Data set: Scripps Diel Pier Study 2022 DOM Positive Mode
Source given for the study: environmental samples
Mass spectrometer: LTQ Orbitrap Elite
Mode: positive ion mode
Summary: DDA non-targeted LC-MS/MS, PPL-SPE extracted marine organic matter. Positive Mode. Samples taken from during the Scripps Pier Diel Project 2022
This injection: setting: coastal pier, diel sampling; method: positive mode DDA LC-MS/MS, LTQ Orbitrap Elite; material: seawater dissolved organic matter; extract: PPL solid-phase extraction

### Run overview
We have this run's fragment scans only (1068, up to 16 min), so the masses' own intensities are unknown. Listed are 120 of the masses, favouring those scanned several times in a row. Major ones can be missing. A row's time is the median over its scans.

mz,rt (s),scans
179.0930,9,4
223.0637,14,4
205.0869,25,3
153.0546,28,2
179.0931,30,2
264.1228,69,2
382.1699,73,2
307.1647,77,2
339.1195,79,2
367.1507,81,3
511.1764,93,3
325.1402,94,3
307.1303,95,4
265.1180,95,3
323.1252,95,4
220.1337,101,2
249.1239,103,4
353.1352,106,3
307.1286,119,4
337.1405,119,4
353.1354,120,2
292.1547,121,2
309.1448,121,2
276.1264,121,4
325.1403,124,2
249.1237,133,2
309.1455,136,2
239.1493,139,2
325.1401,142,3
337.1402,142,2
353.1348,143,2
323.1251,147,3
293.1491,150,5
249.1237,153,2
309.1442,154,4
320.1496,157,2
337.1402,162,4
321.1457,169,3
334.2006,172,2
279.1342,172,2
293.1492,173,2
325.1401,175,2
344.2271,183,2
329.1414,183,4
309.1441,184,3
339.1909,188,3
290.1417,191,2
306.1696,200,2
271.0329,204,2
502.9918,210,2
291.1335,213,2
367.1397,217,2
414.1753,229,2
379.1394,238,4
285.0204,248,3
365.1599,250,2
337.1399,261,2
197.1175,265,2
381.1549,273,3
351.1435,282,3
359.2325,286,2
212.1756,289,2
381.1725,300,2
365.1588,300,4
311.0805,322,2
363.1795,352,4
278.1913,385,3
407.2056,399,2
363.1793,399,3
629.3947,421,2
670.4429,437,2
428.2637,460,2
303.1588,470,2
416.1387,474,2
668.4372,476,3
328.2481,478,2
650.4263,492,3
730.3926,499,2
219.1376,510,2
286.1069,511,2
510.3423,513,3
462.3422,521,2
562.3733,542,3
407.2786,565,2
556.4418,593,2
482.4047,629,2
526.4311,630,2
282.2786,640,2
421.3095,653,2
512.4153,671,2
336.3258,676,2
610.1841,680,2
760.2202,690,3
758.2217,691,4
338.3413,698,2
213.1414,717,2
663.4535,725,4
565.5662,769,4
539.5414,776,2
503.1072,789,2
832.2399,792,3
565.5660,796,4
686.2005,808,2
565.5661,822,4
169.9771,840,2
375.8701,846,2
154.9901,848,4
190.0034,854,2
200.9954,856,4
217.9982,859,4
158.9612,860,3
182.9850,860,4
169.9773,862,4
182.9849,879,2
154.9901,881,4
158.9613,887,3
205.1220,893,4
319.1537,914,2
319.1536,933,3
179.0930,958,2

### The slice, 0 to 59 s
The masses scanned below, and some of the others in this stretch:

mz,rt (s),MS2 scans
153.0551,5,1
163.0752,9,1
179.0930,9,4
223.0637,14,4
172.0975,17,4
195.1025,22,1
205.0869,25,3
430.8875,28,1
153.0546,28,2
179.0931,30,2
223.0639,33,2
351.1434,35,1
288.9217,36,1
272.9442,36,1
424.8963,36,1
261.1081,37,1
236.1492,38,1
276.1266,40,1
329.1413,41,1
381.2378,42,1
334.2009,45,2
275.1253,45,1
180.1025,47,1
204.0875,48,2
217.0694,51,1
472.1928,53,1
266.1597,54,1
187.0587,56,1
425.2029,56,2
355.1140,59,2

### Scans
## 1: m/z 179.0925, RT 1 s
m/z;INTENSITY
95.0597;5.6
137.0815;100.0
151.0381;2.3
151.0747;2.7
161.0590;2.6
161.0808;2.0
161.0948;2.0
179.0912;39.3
C8H11N4O+; most likely C8H10N4O as [M+H]+. No structure assigned. Confidence 0.88.
Peak formulas, by exact mass:
95.0597 C5H7N2+ loss of C3H4N2O
137.0815 C6H9N4+ loss of C2H2O
179.0912 C8H11N4O+ precursor

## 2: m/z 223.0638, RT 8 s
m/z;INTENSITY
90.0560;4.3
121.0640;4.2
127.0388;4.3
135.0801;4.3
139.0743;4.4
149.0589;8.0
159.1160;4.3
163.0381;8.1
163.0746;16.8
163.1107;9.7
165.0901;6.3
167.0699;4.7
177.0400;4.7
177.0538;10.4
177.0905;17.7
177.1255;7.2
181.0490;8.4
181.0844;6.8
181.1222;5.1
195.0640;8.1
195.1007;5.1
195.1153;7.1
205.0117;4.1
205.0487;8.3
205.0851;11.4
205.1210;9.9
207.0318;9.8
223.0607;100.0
Reads as calcium adduct ion (CaC10H15O3+). Confidence 0.66.

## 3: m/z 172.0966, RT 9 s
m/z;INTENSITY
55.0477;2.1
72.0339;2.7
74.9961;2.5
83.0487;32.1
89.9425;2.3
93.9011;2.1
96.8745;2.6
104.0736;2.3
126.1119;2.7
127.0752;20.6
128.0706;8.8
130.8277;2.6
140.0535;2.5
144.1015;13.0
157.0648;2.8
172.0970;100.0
Ion formula probably C8H14NO3+. This spectrum alone may not be enough to confirm it. Confidence 0.70.
Peak formulas, by exact mass:
83.0487 C5H7O+ loss of C3H7NO2
127.0752 C7H11O2+ loss of CH3NO
128.0706 C6H10NO2+ loss of C2H4O
144.1015 C7H14NO2+ loss of CO
172.0970 C8H14NO3+ precursor
Possible structures for C8H13NO3 [M+H]+ (probability):
1,4-dioxa-8-azaspiro[4.5]decane-8-carbaldehyde, O=CN1CCC2(CC1)OCCO2 (0.25)
1,4-dioxa-9-azaspiro[4.5]decane-9-carbaldehyde, O=CN1CCCC2(C1)OCCO2 (0.05)
not listed (0.70)

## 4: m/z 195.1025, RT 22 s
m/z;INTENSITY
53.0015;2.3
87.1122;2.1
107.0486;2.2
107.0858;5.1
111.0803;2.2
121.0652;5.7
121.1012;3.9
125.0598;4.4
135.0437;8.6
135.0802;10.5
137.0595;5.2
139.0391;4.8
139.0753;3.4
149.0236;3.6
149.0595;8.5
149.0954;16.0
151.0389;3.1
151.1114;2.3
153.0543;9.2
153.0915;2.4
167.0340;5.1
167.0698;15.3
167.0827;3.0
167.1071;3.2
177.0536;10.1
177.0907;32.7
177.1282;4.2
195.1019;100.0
Losses from the precursor: H2O to 177.0907, C2H4 to 167.0698, CH2O2 to 149.0954, C2H4O2 to 135.0802. By mass alone: 167.0698 C9H11O3+, 153.0543 C8H9O3+, 151.1114 C10H15O+, 149.0954 C10H13O+, 139.0753 C8H11O2+, 137.0595 C8H9O2+, 135.0802 C9H11O+, 111.0803 C7H11O+, 107.0486 C7H7O+.

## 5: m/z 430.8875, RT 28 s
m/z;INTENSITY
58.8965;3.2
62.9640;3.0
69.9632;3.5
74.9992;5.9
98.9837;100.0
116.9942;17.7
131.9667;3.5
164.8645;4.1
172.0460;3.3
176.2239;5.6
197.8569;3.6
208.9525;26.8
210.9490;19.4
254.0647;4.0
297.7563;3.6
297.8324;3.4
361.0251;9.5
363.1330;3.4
Likely inorganic or metal-containing ion. Confidence 0.80.

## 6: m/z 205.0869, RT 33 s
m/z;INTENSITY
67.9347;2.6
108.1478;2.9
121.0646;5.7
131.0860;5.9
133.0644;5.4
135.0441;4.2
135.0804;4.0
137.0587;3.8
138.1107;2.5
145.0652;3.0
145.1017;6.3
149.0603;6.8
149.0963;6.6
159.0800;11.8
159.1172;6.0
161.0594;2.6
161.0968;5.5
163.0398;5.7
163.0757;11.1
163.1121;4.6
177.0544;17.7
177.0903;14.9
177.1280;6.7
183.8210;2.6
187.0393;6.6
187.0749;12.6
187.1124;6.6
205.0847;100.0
Losses from the precursor: H2O to 187.0749, CO to 177.0903, C2H4 to 177.0544, CH2O2 to 159.0800. By mass alone: 135.0804 C9H11O+, 121.0646 C8H9O+.

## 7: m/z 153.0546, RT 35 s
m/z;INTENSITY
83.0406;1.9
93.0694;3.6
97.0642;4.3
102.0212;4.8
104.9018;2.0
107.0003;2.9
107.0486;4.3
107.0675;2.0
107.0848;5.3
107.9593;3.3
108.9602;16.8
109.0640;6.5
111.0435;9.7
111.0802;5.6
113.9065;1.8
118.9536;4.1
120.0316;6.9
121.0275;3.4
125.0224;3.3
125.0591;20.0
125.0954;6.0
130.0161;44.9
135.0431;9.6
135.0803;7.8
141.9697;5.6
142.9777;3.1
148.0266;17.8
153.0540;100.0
C8H9O3+; most likely C8H8O3 as [M+H]+. No structure assigned.

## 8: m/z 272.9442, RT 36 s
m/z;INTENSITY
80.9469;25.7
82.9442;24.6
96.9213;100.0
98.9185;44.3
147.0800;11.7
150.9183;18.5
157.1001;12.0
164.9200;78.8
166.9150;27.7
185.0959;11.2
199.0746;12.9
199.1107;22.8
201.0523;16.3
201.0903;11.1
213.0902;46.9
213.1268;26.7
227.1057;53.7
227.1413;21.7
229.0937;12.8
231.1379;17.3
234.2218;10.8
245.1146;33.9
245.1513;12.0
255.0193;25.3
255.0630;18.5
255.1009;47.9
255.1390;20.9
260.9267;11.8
Likely inorganic or metal-containing ion. This scan alone may not settle the call. Confidence 0.78.

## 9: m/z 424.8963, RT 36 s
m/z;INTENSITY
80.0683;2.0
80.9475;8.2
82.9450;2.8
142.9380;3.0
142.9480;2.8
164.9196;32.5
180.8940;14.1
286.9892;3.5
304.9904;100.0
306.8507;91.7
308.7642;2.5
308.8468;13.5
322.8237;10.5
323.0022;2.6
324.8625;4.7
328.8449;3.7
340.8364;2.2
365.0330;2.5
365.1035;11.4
Likely inorganic or metal-containing ion. Confidence 0.80.

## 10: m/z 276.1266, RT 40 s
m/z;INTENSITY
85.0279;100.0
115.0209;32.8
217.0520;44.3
Ion formula probably C12H22NO4S+. Confidence 0.88.
Peak formulas, by exact mass:
85.0279 C4H5O2+
115.0209 C5H7OS+
217.0520 C9H13O4S+ loss of C3H9N

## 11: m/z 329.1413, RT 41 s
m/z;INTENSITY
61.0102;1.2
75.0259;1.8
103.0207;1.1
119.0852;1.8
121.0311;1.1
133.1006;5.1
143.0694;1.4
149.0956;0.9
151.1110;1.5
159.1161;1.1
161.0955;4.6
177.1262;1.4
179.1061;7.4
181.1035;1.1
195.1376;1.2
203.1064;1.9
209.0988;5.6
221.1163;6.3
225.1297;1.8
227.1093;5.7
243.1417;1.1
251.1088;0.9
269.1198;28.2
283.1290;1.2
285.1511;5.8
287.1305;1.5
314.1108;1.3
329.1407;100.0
Losses from the precursor: CO2 to 285.1511, C2H4O2 to 269.1198. Formula candidates: C16H25O5S+ 0.81. If right, neutral C16H24O5S, [M+H]+. If C16H25O5S+: assigned product ions: 287.1305 C14H23O4S+, 285.1511 C15H25O3S+, 269.1198 C14H21O3S+, 227.1093 C12H19O2S+, 225.1297 C13H21OS+, 221.1163 C13H17O3+, 209.0988 C12H17OS+, 203.1064 C13H15O2+, 195.1376 C12H19O2+, 181.1035 C11H17S+, 179.1061 C11H15O2+, 177.1262 C12H17O+, 161.0955 C11H13O+, 151.1110 C10H15O+, 143.0694 C7H11O3+, 133.1006 C10H13+, 119.0852 C9H11+, 75.0259 C3H7S+, 61.0102 C2H5S+.

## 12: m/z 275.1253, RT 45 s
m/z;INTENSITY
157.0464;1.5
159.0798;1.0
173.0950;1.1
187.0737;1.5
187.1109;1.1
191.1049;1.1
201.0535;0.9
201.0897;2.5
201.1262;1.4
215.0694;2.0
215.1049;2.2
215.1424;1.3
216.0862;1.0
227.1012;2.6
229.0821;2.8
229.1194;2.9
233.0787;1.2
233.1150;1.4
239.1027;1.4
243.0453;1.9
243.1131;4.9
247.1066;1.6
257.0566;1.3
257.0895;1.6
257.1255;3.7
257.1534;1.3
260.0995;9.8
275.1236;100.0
Ion formula probably C14H20NaO4+.

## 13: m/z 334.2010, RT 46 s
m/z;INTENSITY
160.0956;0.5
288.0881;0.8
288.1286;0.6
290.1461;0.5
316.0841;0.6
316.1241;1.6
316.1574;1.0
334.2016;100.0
C19H28NO4+; most likely C19H27NO4 as [M+H]+. No structure assigned.

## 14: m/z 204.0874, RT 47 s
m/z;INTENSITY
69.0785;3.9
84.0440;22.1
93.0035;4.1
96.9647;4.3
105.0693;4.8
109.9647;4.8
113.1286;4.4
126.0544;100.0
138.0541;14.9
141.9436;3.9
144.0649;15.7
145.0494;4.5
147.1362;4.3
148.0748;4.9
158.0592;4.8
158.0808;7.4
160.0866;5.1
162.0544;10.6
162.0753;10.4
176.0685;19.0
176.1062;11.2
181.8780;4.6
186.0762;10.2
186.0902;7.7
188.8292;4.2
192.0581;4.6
Losses from the precursor: H2O to 186.0762, C2H2O to 162.0753, C2H4O2 to 144.0649. By mass alone: 162.0753 C6H12NO4+, 158.0808 C7H12NO3+, 144.0649 C6H10NO3+, 138.0541 C7H8NO2+, 126.0544 C6H8NO2+, 84.0440 C4H6NO+. Commonly read as 84.0440 (glutamate or glutamine fragment), though other structures fit.

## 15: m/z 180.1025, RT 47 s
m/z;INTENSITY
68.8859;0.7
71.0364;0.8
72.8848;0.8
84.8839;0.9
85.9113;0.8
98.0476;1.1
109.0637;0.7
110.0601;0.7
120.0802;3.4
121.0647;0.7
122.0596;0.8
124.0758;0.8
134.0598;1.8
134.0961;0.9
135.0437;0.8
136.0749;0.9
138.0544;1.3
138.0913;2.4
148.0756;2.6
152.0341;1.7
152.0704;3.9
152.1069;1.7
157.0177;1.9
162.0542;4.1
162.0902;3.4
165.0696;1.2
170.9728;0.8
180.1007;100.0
C10H14NO2+; most likely C10H13NO2 as [M+H]+. No structure assigned. Confidence 0.72.
Peak formulas, by exact mass:
109.0637 C7H9O+ loss of C3H5NO
110.0601 C6H8NO+ loss of C4H6O
120.0802 C8H10N+ loss of C2H4O2
121.0647 C8H9O+ loss of C2H5NO
122.0596 C7H8NO+ loss of C3H6O
124.0758 C7H10NO+ loss of C3H4O
134.0598 C8H8NO+ loss of C2H6O
134.0961 C9H12N+ loss of CH2O2
135.0437 C8H7O2+ loss of C2H7N
136.0749 C8H10NO+ loss of C2H4O
138.0544 C7H8NO2+ loss of C3H6
138.0913 C8H12NO+ loss of C2H2O
148.0756 C9H10NO+ loss of CH4O
152.0704 C8H10NO2+ loss of C2H4
152.1069 C9H14NO+ loss of CO
162.0902 C10H12NO+ loss of H2O
180.1007 C10H14NO2+ precursor

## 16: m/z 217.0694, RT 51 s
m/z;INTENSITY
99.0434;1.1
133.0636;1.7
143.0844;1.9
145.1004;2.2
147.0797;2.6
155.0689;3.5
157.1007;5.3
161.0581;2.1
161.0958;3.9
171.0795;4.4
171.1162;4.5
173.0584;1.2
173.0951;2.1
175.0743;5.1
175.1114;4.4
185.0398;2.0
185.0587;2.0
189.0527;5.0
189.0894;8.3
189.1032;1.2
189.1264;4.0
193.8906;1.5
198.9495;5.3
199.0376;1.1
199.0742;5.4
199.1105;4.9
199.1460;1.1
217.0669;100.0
By mass alone: 157.1007 C12H13+, 145.1004 C11H13+, 99.0434 C5H7O2+.

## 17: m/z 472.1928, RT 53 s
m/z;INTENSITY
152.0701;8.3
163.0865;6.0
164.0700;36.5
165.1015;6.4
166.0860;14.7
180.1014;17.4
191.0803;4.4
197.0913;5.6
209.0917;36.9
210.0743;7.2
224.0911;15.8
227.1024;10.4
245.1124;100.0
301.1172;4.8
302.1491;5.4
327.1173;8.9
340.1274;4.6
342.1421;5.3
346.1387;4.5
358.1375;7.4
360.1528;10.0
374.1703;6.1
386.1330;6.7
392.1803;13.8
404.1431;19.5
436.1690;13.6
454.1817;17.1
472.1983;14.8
Losses from the precursor: H2O to 454.1817, 2 H2O to 436.1690. By mass alone: 166.0860 C9H12NO2+, 165.1015 C9H13N2O+, 152.0701 C8H10NO2+.

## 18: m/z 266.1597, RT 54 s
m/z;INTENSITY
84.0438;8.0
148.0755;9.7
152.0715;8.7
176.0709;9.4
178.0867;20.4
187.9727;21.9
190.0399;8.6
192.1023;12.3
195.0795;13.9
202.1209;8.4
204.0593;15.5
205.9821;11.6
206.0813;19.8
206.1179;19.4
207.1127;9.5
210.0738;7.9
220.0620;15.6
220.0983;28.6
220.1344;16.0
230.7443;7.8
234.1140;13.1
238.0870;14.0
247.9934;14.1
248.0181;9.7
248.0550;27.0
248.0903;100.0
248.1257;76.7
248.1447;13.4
Ion formula probably C11H24NO6+. This spectrum alone may not be enough to confirm it.

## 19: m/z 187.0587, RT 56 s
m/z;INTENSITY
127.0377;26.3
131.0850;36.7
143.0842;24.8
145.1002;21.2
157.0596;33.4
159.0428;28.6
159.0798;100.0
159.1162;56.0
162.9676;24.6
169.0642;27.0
Losses from the precursor: C2H4O2 to 127.0377. By mass alone: 157.0596 C6H9N2O3+.

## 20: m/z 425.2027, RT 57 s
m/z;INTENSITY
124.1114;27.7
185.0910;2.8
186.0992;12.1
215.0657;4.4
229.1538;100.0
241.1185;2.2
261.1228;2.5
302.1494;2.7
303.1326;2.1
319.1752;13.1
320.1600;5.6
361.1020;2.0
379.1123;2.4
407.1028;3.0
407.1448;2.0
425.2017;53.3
By mass alone: 124.1114 C8H14N+. Formula candidates: C19H29N4O7+ 0.34.

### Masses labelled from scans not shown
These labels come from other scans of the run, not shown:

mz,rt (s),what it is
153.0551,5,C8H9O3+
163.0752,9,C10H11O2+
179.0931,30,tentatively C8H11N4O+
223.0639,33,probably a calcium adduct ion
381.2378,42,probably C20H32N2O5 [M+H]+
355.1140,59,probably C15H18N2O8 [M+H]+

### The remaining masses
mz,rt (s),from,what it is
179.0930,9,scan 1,probably C8H10N4O [M+H]+
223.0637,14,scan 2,probably a calcium adduct ion
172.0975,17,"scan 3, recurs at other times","tentatively C8H14NO3+ (perhaps background, or a peak's tail)"
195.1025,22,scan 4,unassigned
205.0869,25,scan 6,unassigned
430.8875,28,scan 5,probably an inorganic or metal-containing ion
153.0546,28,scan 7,probably C8H8O3 [M+H]+
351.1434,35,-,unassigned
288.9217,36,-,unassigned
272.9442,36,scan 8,probably an inorganic or metal-containing ion
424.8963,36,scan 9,probably an inorganic or metal-containing ion
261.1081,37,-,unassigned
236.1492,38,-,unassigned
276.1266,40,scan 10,tentatively C12H22NO4S+
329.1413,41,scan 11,unassigned
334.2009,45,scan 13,probably C19H27NO4 [M+H]+
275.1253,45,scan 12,tentatively C14H20NaO4+
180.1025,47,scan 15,probably C10H13NO2 [M+H]+
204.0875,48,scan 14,unassigned
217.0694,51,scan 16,unassigned
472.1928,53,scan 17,unassigned
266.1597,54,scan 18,tentatively C11H24NO6+
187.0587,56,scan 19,unassigned
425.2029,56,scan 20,unassigned